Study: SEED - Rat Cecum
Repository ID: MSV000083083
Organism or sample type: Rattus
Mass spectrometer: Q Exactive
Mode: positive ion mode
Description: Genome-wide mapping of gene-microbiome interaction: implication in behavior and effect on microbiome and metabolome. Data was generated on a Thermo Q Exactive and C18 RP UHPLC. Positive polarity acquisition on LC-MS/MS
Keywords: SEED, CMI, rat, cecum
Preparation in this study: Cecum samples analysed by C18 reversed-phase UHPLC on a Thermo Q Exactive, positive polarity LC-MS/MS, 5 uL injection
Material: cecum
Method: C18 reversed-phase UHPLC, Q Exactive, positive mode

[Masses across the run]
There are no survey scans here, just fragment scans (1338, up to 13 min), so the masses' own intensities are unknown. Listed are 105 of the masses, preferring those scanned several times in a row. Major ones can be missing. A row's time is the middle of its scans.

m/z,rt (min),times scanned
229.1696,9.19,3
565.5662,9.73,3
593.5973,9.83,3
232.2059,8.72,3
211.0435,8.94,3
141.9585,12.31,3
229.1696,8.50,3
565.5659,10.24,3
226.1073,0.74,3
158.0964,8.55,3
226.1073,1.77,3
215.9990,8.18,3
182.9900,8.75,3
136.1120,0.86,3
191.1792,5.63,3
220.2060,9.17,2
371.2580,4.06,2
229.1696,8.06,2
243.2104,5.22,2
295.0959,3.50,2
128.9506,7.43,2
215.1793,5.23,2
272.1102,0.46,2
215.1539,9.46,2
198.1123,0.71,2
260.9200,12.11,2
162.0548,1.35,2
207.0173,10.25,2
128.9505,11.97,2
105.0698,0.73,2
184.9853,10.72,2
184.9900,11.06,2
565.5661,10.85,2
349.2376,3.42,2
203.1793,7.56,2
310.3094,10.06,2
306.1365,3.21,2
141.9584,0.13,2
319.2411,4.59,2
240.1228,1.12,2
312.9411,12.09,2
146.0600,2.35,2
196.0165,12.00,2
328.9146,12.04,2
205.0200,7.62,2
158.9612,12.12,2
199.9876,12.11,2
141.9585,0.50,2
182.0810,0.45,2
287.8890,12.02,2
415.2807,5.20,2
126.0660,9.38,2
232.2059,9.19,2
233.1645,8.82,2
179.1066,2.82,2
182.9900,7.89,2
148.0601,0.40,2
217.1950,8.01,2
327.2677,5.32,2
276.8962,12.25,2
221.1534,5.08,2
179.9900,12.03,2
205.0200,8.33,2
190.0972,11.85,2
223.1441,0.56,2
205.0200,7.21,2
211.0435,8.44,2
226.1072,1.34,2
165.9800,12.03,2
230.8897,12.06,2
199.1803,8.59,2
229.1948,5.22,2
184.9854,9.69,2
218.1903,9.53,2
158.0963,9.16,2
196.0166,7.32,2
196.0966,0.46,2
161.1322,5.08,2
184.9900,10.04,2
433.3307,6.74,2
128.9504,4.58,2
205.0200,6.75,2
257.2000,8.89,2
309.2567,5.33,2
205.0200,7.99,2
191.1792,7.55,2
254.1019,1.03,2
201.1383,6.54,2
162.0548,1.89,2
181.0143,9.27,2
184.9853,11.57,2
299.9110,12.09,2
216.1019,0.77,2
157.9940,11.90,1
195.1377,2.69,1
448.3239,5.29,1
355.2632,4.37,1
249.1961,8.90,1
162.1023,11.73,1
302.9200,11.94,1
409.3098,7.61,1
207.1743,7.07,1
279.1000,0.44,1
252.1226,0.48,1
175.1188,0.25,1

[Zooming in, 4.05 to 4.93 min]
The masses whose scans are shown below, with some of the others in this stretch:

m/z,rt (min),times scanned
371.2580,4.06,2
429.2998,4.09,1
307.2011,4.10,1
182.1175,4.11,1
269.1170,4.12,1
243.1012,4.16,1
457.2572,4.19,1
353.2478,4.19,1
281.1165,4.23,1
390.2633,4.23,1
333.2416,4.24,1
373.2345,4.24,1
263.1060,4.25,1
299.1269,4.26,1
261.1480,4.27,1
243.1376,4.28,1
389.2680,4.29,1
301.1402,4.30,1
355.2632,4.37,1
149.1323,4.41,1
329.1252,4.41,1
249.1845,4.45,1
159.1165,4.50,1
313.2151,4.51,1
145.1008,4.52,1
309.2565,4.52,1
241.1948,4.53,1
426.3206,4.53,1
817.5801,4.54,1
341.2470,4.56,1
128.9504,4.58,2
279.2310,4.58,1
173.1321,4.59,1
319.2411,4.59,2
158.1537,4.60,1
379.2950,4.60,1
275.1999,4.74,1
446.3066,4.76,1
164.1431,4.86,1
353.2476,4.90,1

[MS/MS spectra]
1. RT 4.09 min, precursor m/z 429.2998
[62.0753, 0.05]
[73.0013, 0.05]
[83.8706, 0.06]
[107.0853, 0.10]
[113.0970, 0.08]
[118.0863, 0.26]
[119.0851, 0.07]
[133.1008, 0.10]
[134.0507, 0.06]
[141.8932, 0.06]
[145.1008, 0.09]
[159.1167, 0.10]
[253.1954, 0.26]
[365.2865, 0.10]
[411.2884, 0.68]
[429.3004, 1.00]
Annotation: Ion formula C27H41O4+; adduct and structure open. Confidence 1.00.
Candidates for C27H40O4 [M+H]+, with the chance of each: 17(20)-Dehydrocryptogenin, CC(C(=O)CCC(C)CO)=C1C(=O)CC2C3CC=C4CC(O)CCC4(C)C3CCC12C: 0.17; none of these: 0.83
Annotated peaks: m/z 429.3004 precursor; m/z 411.2884 C27H39O3+ (loss of H2O); m/z 253.1954 C19H25+ (loss of C8H16O4); m/z 159.1167 C12H15+; m/z 145.1008 C11H13+; m/z 133.1008 C10H13+; m/z 119.0851 C9H11+; m/z 107.0853 C8H11+

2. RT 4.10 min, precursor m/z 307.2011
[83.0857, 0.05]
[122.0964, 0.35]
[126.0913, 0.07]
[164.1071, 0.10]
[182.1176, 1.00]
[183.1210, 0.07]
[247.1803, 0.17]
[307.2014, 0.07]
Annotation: Ion formula probably C17H27N2O3+. Confidence 0.51.
Annotated peaks: m/z 307.2014 precursor; m/z 247.1803 C15H23N2O+ (loss of C2H4O2); m/z 182.1176 C10H16NO2+ (loss of C7H11NO); m/z 164.1071 C10H14NO+ (loss of C7H13NO2); m/z 126.0913 C7H12NO+ (loss of C10H15NO2); m/z 122.0964 C8H12N+ (loss of C9H15NO3); m/z 83.0857 C6H11+

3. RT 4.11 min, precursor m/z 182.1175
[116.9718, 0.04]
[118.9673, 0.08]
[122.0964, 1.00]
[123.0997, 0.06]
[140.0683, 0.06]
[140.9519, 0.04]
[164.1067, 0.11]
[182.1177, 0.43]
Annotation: C10H16NO2+; most likely C10H15NO2 as [M+H]+. No structure assigned. Confidence 0.99.
Annotated peaks: m/z 182.1177 precursor; m/z 164.1067 C10H14NO+ (loss of H2O); m/z 122.0964 C8H12N+ (loss of C2H4O2)

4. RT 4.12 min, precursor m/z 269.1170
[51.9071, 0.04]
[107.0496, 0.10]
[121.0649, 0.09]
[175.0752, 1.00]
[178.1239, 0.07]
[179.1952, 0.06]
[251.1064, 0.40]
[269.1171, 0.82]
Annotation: Ion formula C17H17O3+; adduct and structure open. Confidence 1.00.
Candidates, with the chance of each: Diphenolic acid, CC(CCC(=O)O)(c1ccc(O)cc1)c1ccc(O)cc1 as [M+H-H2O]+: 0.29; CC(=O)C(=Cc1ccc(O)cc1)Cc1ccc(O)cc1 as [M+H]+: 0.06; none of these: 0.65
Annotated peaks: m/z 269.1171 precursor; m/z 251.1064 C17H15O2+ (loss of H2O); m/z 175.0752 C11H11O2+ (loss of C6H6O); m/z 121.0649 C8H9O+ (loss of C9H8O2); m/z 107.0496 C7H7O+ (loss of C10H10O2)

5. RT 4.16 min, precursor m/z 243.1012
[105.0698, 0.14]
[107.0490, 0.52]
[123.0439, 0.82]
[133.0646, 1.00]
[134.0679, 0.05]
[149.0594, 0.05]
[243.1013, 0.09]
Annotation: C15H14O3, seen as [M+H]+. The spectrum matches Equol, Oc1ccc(C2COc3cc(O)ccc3C2)cc1 (MSI level 2).
Annotated peaks: m/z 243.1013 precursor; m/z 149.0594 C9H9O2+ (loss of C6H6O); m/z 133.0646 C9H9O+ (loss of C6H6O2); m/z 123.0439 C7H7O2+ (loss of C8H8O); m/z 107.0490 C7H7O+ hydroxybenzyl; m/z 105.0698 C8H9+ (loss of C7H6O3)

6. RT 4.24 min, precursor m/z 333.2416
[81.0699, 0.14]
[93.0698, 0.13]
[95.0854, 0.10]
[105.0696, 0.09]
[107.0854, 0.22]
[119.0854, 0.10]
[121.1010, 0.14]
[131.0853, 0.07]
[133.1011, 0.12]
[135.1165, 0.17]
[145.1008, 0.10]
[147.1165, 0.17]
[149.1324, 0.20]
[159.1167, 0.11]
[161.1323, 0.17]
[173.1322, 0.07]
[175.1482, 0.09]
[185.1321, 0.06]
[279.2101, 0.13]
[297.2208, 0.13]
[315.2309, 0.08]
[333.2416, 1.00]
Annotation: C21H33O3+; most likely C21H32O3 as [M+H]+. No structure assigned. Confidence 0.93. Likely class: Steroids and steroid derivatives.
Candidates for C21H32O3 [M+H]+, with the chance of each: CC12CCC3C(CCC4CC(O)CCC43C)C1CC=C2C(=O)CO (in silico): 0.10; Alfaxalone, CC(=O)C1CCC2C3CCC4CC(O)CCC4(C)C3C(=O)CC12C: 0.07; CC(=O)C1=CC(O)C2C3CCC4CC(O)CCC4(C)C3CCC12C: 0.06; CC(=O)C1CC2C3CCC4CC(O)CCC4(C)C3CCC2(C)C1=O: 0.04; CC(=O)C12OC1CC1C3CCC4CC(O)CCC4(C)C3CCC12C: 0.03; none of these: 0.70
Annotated peaks: m/z 333.2416 precursor; m/z 315.2309 C21H31O2+ (loss of H2O); m/z 297.2208 C21H29O+ (loss of 2 H2O); m/z 279.2101 C21H27+ (loss of 3 H2O); m/z 185.1321 C14H17+ (loss of C7H16O3); m/z 175.1482 C13H19+ (loss of C8H14O3); m/z 173.1322 C13H17+ (loss of C8H16O3); m/z 161.1323 C12H17+ (loss of C9H16O3); m/z 159.1167 C12H15+ (loss of C9H18O3); m/z 149.1324 C11H17+ (loss of C10H16O3); m/z 147.1165 C11H15+ (loss of C10H18O3); m/z 145.1008 C11H13+ (loss of C10H20O3); m/z 135.1165 C10H15+ (loss of C11H18O3); m/z 133.1011 C10H13+; m/z 131.0853 C10H11+; m/z 121.1010 C9H13+; m/z 119.0854 C9H11+; m/z 107.0854 C8H11+; m/z 105.0696 C8H9+; m/z 95.0854 C7H11+; m/z 93.0698 C7H9+; m/z 81.0699 C6H9+

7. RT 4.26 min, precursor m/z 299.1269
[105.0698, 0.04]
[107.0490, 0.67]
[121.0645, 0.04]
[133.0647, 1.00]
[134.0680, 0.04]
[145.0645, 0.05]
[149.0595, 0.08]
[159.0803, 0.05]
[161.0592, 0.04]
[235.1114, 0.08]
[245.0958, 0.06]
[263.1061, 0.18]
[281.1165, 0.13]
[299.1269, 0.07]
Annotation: Level 2: Enterolactone | C18H18O4 | [M+H]+ | O=C1OCC(Cc2cccc(O)c2)C1Cc1cccc(O)c1.
Annotated peaks: m/z 299.1269 precursor; m/z 281.1165 C18H17O3+ (loss of H2O); m/z 263.1061 C18H15O2+ (loss of 2 H2O); m/z 245.0958 C18H13O+ (loss of 3 H2O); m/z 235.1114 C17H15O+ (loss of CH2O2 + H2O); m/z 161.0592 C10H9O2+ (loss of C8H10O2); m/z 159.0803 C11H11O+ (loss of C7H8O3); m/z 149.0595 C9H9O2+ (loss of C9H10O2); m/z 145.0645 C10H9O+ (loss of C8H10O3); m/z 133.0647 C9H9O+ (loss of C9H10O3); m/z 121.0645 C8H9O+ (loss of C10H10O3); m/z 107.0490 C7H7O+ (loss of C11H12O3); m/z 105.0698 C8H9+ (loss of C10H10O4)

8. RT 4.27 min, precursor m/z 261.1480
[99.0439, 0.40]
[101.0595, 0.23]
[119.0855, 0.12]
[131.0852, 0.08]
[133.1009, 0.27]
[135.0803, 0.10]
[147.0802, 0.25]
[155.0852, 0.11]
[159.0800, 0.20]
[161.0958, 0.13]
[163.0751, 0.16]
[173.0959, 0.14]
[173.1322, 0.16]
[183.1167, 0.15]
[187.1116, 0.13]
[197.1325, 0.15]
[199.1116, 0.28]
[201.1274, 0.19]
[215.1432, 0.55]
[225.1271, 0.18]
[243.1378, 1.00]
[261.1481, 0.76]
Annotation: C16H21O3+; most likely C16H20O3 as [M+H]+. No structure assigned. Confidence 0.81.
Candidates, with the chance of each: CC(O)C=CC1C=CC(=O)C1=CCCCCCC(=O)O as [M+H-H2O]+: 0.07; CC=CCC1C=CC(=O)C1=CCC1CCCC(=O)O1 as [M+H]+: 0.05; none of these: 0.88
Annotated peaks: m/z 261.1481 precursor; m/z 243.1378 C16H19O2+ (loss of H2O); m/z 225.1271 C16H17O+ (loss of 2 H2O); m/z 215.1432 C15H19O+ (loss of CH2O2); m/z 201.1274 C14H17O+ (loss of C2H4O2); m/z 199.1116 C14H15O+ (loss of C2H6O2); m/z 197.1325 C15H17+ (loss of CH2O2 + H2O); m/z 187.1116 C13H15O+ (loss of C3H6O2); m/z 183.1167 C14H15+ (loss of C2H6O3); m/z 173.1322 C13H17+ (loss of C3H4O3); m/z 173.0959 C12H13O+ (loss of C4H8O2); m/z 163.0751 C10H11O2+ (loss of C6H10O); m/z 161.0958 C11H13O+ (loss of C5H8O2); m/z 159.0800 C11H11O+ (loss of C5H10O2); m/z 155.0852 C12H11+ (loss of C4H10O3); m/z 147.0802 C10H11O+ (loss of C6H10O2); m/z 135.0803 C9H11O+ (loss of C7H10O2); m/z 133.1009 C10H13+ (loss of C6H8O3); m/z 131.0852 C10H11+ (loss of C6H10O3); m/z 119.0855 C9H11+ (loss of C7H10O3); m/z 101.0595 C5H9O2+ (loss of C11H12O); m/z 99.0439 C5H7O2+ (loss of C11H14O)

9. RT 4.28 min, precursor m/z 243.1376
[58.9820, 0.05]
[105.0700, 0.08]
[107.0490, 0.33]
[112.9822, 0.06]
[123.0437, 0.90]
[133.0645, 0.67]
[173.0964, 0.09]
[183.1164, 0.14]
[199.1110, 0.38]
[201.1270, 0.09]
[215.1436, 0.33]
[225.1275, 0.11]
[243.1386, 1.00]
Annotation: Elutes with scan 8, and the two masses fit one molecule, C16H20O3, as [M+H]+ there and [M+H-H2O]+ here. That would make the ion C16H19O2+.
Annotated peaks: m/z 243.1386 precursor; m/z 225.1275 C16H17O+ (loss of H2O); m/z 215.1436 C15H19O+ (loss of CO); m/z 201.1270 C14H17O+ (loss of C2H2O); m/z 199.1110 C14H15O+ (loss of C2H4O); m/z 183.1164 C14H15+ (loss of C2H4O2); m/z 173.0964 C12H13O+ (loss of C4H6O); m/z 133.0645 C9H9O+ (loss of C7H10O); m/z 123.0437 C7H7O2+ (loss of C9H12); m/z 107.0490 C7H7O+ (loss of C9H12O); m/z 105.0700 C8H9+ (loss of C8H10O2)

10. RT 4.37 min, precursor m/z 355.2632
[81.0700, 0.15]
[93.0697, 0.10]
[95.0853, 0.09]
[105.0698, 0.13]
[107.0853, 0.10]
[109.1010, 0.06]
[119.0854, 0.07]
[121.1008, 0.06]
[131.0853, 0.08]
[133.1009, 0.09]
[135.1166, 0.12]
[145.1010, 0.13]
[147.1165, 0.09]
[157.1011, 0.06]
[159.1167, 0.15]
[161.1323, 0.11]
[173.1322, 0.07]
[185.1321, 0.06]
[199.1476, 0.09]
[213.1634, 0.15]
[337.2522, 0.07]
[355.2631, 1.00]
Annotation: Ion formula C24H35O2+; adduct and structure open. Confidence 1.00. Likely class: Steroids and steroid derivatives.
Annotated peaks: m/z 355.2631 precursor; m/z 337.2522 C24H33O+ (loss of H2O); m/z 213.1634 C16H21+ (loss of C8H14O2); m/z 199.1476 C15H19+ (loss of C9H16O2); m/z 185.1321 C14H17+ (loss of C10H18O2); m/z 173.1322 C13H17+ (loss of C11H18O2); m/z 161.1323 C12H17+ (loss of C12H18O2); m/z 159.1167 C12H15+ (loss of C12H20O2); m/z 157.1011 C12H13+ (loss of C12H22O2); m/z 147.1165 C11H15+; m/z 145.1010 C11H13+; m/z 135.1166 C10H15+; m/z 133.1009 C10H13+; m/z 131.0853 C10H11+; m/z 121.1008 C9H13+; m/z 119.0854 C9H11+; m/z 109.1010 C8H13+; m/z 107.0853 C8H11+; m/z 105.0698 C8H9+; m/z 95.0853 C7H11+; m/z 93.0697 C7H9+; m/z 81.0700 C6H9+

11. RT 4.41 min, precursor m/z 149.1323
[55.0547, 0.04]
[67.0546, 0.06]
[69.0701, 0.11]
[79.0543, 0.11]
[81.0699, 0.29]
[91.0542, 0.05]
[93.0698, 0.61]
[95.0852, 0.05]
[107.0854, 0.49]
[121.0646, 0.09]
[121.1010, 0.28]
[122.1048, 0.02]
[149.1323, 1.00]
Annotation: Ion formula C11H17+; adduct and structure open. Confidence 1.00.
Annotated peaks: m/z 149.1323 precursor; m/z 121.1010 C9H13+ (loss of C2H4); m/z 107.0854 C8H11+ (loss of C3H6); m/z 95.0852 C7H11+ (loss of C4H6); m/z 93.0698 C7H9+ (loss of C4H8); m/z 91.0542 C7H7+ (loss of C4H10); m/z 81.0699 C6H9+ (loss of C5H8); m/z 79.0543 C6H7+ (loss of C5H10); m/z 69.0701 C5H9+ (loss of C6H8); m/z 67.0546 C5H7+ (loss of C6H10); m/z 55.0547 C4H7+ (loss of C7H10)

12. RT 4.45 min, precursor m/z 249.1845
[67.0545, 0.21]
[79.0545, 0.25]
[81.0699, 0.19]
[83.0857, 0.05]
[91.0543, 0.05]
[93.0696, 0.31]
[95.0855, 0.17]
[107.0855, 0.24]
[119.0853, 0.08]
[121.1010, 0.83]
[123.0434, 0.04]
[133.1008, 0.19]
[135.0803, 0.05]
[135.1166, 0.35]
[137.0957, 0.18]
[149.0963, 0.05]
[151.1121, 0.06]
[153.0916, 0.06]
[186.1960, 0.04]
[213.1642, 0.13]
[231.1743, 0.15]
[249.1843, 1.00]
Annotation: Ion formula C16H25O2+; adduct and structure open. Confidence 1.00.
Annotated peaks: m/z 249.1843 precursor; m/z 231.1743 C16H23O+ (loss of H2O); m/z 213.1642 C16H21+ (loss of 2 H2O); m/z 153.0916 C9H13O2+ (loss of C7H12); m/z 151.1121 C10H15O+ (loss of C6H10O); m/z 149.0963 C10H13O+ (loss of C6H12O); m/z 137.0957 C9H13O+ (loss of C7H12O); m/z 135.1166 C10H15+ (loss of C6H10O2); m/z 135.0803 C9H11O+ (loss of C7H14O); m/z 133.1008 C10H13+ (loss of C6H12O2); m/z 123.0434 C7H7O2+ (loss of C9H18); m/z 121.1010 C9H13+ (loss of C7H12O2); m/z 119.0853 C9H11+ (loss of C7H14O2); m/z 107.0855 C8H11+ (loss of C8H14O2); m/z 95.0855 C7H11+ (loss of C9H14O2); m/z 93.0696 C7H9+ (loss of C9H16O2); m/z 91.0543 C7H7+ (loss of C9H18O2); m/z 83.0857 C6H11+ (loss of C10H14O2); m/z 81.0699 C6H9+ (loss of C10H16O2); m/z 79.0545 C6H7+ (loss of C10H18O2); m/z 67.0545 C5H7+ (loss of C11H18O2)

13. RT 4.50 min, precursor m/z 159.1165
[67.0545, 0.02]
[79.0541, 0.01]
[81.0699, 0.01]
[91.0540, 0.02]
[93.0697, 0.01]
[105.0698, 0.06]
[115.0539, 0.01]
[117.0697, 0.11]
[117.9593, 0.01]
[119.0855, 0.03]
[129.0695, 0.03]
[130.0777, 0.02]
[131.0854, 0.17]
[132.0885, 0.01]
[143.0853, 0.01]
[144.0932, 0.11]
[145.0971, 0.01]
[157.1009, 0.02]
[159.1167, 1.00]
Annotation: Ion formula C12H15+; adduct and structure open. Confidence 1.00.
Annotated peaks: m/z 159.1167 precursor; m/z 144.0932 C11H12+•; m/z 131.0854 C10H11+ (loss of C2H4); m/z 130.0777 C10H10+•; m/z 129.0695 C10H9+ (loss of C2H6); m/z 119.0855 C9H11+ (loss of C3H4); m/z 117.0697 C9H9+ (loss of C3H6); m/z 105.0698 C8H9+ (loss of C4H6); m/z 93.0697 C7H9+ (loss of C5H6); m/z 91.0540 C7H7+ (loss of C5H8); m/z 81.0699 C6H9+ (loss of C6H6); m/z 79.0541 C6H7+ (loss of C6H8); m/z 67.0545 C5H7+ (loss of C7H8)

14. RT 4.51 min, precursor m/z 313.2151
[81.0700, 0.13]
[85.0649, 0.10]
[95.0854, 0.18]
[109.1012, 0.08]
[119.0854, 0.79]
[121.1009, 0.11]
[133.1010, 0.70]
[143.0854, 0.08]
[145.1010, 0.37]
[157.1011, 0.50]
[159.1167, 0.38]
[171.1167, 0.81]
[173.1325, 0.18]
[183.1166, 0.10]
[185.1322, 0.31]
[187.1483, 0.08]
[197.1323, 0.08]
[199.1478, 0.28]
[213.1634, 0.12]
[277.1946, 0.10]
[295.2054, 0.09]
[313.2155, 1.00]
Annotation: Ion formula probably C21H29O2+. Confidence 0.81.
Annotated peaks: m/z 313.2155 precursor; m/z 295.2054 C21H27O+ (loss of H2O); m/z 277.1946 C21H25+ (loss of 2 H2O); m/z 213.1634 C16H21+ (loss of C5H8O2); m/z 199.1478 C15H19+ (loss of C6H10O2); m/z 197.1323 C15H17+ (loss of C6H12O2); m/z 187.1483 C14H19+ (loss of C7H10O2); m/z 185.1322 C14H17+ (loss of C7H12O2); m/z 183.1166 C14H15+ (loss of C7H14O2); m/z 173.1325 C13H17+ (loss of C8H12O2); m/z 171.1167 C13H15+ (loss of C8H14O2); m/z 159.1167 C12H15+ (loss of C9H14O2); m/z 157.1011 C12H13+ (loss of C9H16O2); m/z 145.1010 C11H13+ (loss of C10H16O2); m/z 143.0854 C11H11+ (loss of C10H18O2); m/z 133.1010 C10H13+ (loss of C11H16O2); m/z 121.1009 C9H13+ (loss of C12H16O2); m/z 119.0854 C9H11+ (loss of C12H18O2); m/z 109.1012 C8H13+; m/z 95.0854 C7H11+; m/z 85.0649 C5H9O+; m/z 81.0700 C6H9+

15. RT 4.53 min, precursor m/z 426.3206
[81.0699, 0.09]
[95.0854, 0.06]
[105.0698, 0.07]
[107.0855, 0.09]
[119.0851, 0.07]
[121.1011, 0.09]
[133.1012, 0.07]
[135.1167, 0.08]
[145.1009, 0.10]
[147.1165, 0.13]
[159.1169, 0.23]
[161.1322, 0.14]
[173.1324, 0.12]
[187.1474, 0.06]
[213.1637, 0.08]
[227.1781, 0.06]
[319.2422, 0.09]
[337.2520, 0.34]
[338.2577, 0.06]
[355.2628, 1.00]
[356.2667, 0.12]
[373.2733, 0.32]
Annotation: [M+NH4]+ of C24H40O5, probably Muricholic acid, CC(CCC(=O)O)C1CCC2C3C(O)C(O)C4CC(O)CCC4(C)C3CCC12C. Confidence 0.73. Likely class: Steroids and steroid derivatives.
Candidates for C24H40O5 [M+NH4]+, with the chance of each: Muricholic acid, CC(CCC(=O)O)C1CCC2C3C(O)C(O)C4CC(O)CCC4(C)C3CCC12C: 0.73; CC(CCC(=O)O)C1CCC2C3C(O)CC4CC(O)CCC4(C)C3C(O)CC12C: 0.05; none of these: 0.22
Annotated peaks: m/z 373.2733 C24H37O3+ (loss of 2 H2O + NH3); m/z 355.2628 C24H35O2+; m/z 337.2520 C24H33O+; m/z 213.1637 C16H21+; m/z 187.1474 C14H19+; m/z 173.1324 C13H17+; m/z 161.1322 C12H17+; m/z 159.1169 C12H15+; m/z 147.1165 C11H15+; m/z 145.1009 C11H13+; m/z 135.1167 C10H15+; m/z 133.1012 C10H13+; m/z 121.1011 C9H13+; m/z 119.0851 C9H11+; m/z 107.0855 C8H11+; m/z 105.0698 C8H9+; m/z 95.0854 C7H11+; m/z 81.0699 C6H9+

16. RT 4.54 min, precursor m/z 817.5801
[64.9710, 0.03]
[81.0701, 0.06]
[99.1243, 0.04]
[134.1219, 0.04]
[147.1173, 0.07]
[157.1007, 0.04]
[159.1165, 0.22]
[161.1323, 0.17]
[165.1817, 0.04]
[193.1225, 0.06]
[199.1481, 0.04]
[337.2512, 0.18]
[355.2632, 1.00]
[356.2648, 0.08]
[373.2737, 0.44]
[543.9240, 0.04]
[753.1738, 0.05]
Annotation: Elutes with scan 15, and the two masses fit one molecule, C24H40O5, as [M+NH4]+ there and [2M+H]+ here. So this ion is probably C48H81O10+.
Annotated peaks: m/z 373.2737 C24H37O3+; m/z 355.2632 C24H35O2+; m/z 337.2512 C24H33O+; m/z 199.1481 C15H19+; m/z 193.1225 C12H17O2+; m/z 161.1323 C12H17+; m/z 159.1165 C12H15+; m/z 157.1007 C12H13+; m/z 147.1173 C11H15+; m/z 81.0701 C6H9+

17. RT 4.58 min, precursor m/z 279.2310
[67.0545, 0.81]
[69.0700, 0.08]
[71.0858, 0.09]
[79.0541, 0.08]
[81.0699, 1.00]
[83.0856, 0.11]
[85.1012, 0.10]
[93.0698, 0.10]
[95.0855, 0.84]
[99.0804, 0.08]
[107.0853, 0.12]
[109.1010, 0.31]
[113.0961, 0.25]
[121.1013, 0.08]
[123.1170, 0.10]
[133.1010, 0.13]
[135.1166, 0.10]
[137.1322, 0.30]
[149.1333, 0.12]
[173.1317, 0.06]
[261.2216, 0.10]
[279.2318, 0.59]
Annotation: Ion formula C18H31O2+; adduct and structure open. Confidence 1.00. Likely class: Fatty Acyls.
Annotated peaks: m/z 279.2318 precursor; m/z 261.2216 C18H29O+ (loss of H2O); m/z 149.1333 C11H17+ (loss of C7H14O2); m/z 137.1322 C10H17+ (loss of C8H14O2); m/z 135.1166 C10H15+ (loss of C8H16O2); m/z 133.1010 C10H13+ (loss of C8H18O2); m/z 123.1170 C9H15+ (loss of C9H16O2); m/z 121.1013 C9H13+ (loss of C9H18O2); m/z 113.0961 C7H13O+ (loss of C11H18O); m/z 109.1010 C8H13+ (loss of C10H18O2); m/z 107.0853 C8H11+ (loss of C10H20O2); m/z 99.0804 C6H11O+ (loss of C12H20O); m/z 95.0855 C7H11+ (loss of C11H20O2); m/z 93.0698 C7H9+ (loss of C11H22O2); m/z 85.1012 C6H13+ (loss of C12H18O2); m/z 83.0856 C6H11+ (loss of C12H20O2); m/z 81.0699 C6H9+ (loss of C12H22O2); m/z 79.0541 C6H7+; m/z 71.0858 C5H11+; m/z 69.0700 C5H9+; m/z 67.0545 C5H7+

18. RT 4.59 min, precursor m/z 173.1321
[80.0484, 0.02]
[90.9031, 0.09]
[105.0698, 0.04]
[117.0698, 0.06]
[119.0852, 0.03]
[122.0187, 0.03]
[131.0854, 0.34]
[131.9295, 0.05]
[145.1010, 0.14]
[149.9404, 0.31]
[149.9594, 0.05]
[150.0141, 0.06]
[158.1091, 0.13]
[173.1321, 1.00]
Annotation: Ion formula C13H17+; adduct and structure open. Confidence 0.99.
Candidates for C13H18O [M+H-H2O]+, with the chance of each: 4,6,7-trimethyl-1,2,3,4-tetrahydronaphthalen-1-ol, Cc1cc2c(cc1C)C(O)CCC2C: 0.10; 2,2,4,7-tetramethyl-1,3-dihydroinden-1-ol, Cc1ccc(C)c2c1CC(C)(C)C2O: 0.04; none of these: 0.86
Annotated peaks: m/z 173.1321 precursor; m/z 158.1091 C12H14+•; m/z 145.1010 C11H13+ (loss of C2H4); m/z 131.0854 C10H11+ (loss of C3H6); m/z 119.0852 C9H11+ (loss of C4H6); m/z 117.0698 C9H9+ (loss of C4H8); m/z 105.0698 C8H9+ (loss of C5H8)

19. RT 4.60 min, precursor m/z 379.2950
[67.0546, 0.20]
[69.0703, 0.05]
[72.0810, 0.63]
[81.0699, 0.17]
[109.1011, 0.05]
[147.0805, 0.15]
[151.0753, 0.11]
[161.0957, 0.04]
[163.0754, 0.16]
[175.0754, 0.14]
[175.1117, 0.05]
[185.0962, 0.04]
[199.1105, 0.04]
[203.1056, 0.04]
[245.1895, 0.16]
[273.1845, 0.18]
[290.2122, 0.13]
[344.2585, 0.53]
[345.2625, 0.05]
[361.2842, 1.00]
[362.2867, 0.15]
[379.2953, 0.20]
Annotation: C22H39N2O3+; most likely C22H38N2O3 as [M+H]+. No structure assigned. Confidence 0.90.
Annotated peaks: m/z 379.2953 precursor; m/z 361.2842 C22H37N2O2+ (loss of H2O); m/z 344.2585 C22H34NO2+ (loss of H2O + NH3); m/z 290.2122 C18H28NO2+ (loss of C4H11NO); m/z 245.1895 C17H25O+ (loss of C5H14N2O2); m/z 185.0962 C13H13O+; m/z 175.1117 C12H15O+; m/z 175.0754 C11H11O2+; m/z 163.0754 C10H11O2+; m/z 151.0753 C9H11O2+; m/z 147.0805 C10H11O+; m/z 109.1011 C8H13+; m/z 81.0699 C6H9+; m/z 72.0810 C4H10N+; m/z 69.0703 C5H9+; m/z 67.0546 C5H7+

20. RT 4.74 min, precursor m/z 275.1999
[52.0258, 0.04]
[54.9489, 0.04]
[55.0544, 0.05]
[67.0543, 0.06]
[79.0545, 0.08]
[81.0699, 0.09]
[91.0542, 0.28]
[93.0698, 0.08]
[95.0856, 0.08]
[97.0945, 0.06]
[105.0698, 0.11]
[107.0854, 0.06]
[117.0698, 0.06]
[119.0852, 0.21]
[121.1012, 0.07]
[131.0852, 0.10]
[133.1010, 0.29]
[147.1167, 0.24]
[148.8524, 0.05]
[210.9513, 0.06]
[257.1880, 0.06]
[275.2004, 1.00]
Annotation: Ion formula C18H27O2+; adduct and structure open. Confidence 1.00. Likely class: Fatty Acyls.
Annotated peaks: m/z 275.2004 precursor; m/z 147.1167 C11H15+ (loss of C7H12O2); m/z 133.1010 C10H13+ (loss of C8H14O2); m/z 131.0852 C10H11+ (loss of C8H16O2); m/z 121.1012 C9H13+ (loss of C9H14O2); m/z 119.0852 C9H11+ (loss of C9H16O2); m/z 117.0698 C9H9+ (loss of C9H18O2); m/z 107.0854 C8H11+ (loss of C10H16O2); m/z 105.0698 C8H9+ (loss of C10H18O2); m/z 95.0856 C7H11+ (loss of C11H16O2); m/z 93.0698 C7H9+ (loss of C11H18O2); m/z 91.0542 C7H7+ (loss of C11H20O2); m/z 81.0699 C6H9+ (loss of C12H18O2); m/z 79.0545 C6H7+ (loss of C12H20O2); m/z 67.0543 C5H7+; m/z 55.0544 C4H7+

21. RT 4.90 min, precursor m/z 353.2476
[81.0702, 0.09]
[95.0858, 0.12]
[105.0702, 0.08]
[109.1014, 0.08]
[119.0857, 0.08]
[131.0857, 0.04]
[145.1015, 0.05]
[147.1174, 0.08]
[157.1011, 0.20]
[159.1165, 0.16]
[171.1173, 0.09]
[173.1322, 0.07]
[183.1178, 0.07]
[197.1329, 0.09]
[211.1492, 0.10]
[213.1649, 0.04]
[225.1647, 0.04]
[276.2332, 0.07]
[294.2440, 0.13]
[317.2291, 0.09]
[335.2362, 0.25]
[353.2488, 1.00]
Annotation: Ion formula C24H33O2+; adduct and structure open. Confidence 0.99. Likely class: Steroids and steroid derivatives.
Annotated peaks: m/z 353.2488 precursor; m/z 335.2362 C24H31O+ (loss of H2O); m/z 197.1329 C15H17+ (loss of C9H16O2); m/z 173.1322 C13H17+ (loss of C11H16O2); m/z 171.1173 C13H15+ (loss of C11H18O2); m/z 159.1165 C12H15+ (loss of C12H18O2); m/z 157.1011 C12H13+ (loss of C12H20O2); m/z 147.1174 C11H15+; m/z 145.1015 C11H13+; m/z 131.0857 C10H11+; m/z 119.0857 C9H11+; m/z 109.1014 C8H13+; m/z 105.0702 C8H9+; m/z 95.0858 C7H11+; m/z 81.0702 C6H9+

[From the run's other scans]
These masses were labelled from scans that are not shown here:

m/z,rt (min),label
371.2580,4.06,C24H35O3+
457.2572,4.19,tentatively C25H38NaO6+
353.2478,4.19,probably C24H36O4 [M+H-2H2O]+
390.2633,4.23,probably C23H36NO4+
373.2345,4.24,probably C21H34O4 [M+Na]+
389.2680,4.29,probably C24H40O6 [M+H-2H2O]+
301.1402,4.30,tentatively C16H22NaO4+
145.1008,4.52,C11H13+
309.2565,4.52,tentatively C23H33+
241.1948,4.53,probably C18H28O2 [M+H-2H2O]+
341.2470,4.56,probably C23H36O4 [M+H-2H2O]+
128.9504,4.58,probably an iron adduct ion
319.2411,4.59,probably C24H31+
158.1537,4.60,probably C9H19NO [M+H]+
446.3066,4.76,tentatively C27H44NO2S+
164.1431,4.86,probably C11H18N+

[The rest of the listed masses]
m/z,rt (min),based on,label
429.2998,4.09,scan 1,C27H41O4+
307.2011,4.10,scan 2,tentatively C17H27N2O3+
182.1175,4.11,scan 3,probably C10H15NO2 [M+H]+
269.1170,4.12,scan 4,C17H17O3+
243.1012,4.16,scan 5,"putatively Equol, C15H14O3 [M+H]+"
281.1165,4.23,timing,probably [M+H-H2O]+ of the molecule that gives 299.1269 (putatively Enterolactone)
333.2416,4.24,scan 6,probably C21H32O3 [M+H]+
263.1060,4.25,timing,probably [M+H-2H2O]+ of the molecule that gives 299.1269 (putatively Enterolactone)
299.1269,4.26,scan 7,"putatively Enterolactone, C18H18O4 [M+H]+"
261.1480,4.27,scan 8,probably C16H20O3 [M+H]+
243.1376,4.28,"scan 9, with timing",probably [M+H-H2O]+ of the molecule that gives 261.1480 (C16H20O3)
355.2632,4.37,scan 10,C24H35O2+
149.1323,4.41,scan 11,C11H17+
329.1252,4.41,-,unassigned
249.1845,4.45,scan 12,C16H25O2+
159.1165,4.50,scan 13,C12H15+
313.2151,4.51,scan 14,tentatively C21H29O2+
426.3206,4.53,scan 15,"likely Muricholic acid, C24H40O5 [M+NH4]+"
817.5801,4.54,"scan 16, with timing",probably [2M+H]+ of the molecule that gives 426.3206 (likely Muricholic acid)
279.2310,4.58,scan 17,C18H31O2+
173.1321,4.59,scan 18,C13H17+
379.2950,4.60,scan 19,probably C22H38N2O3 [M+H]+
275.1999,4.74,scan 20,C18H27O2+
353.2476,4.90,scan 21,C24H33O2+

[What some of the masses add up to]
- At 4.26 min, 3 masses probably come from one molecule, putatively Enterolactone (C18H18O4): 299.1269 [M+H]+, 281.1165 [M+H-H2O]+ and 263.1060 [M+H-2H2O]+.
- At 4.27 min, 2 masses probably come from one molecule, C16H20O3: 261.1480 [M+H]+ and 243.1376 [M+H-H2O]+.
- At 4.53 min, 2 masses probably come from one molecule, likely Muricholic acid (C24H40O5): 426.3206 [M+NH4]+ and 817.5801 [2M+H]+.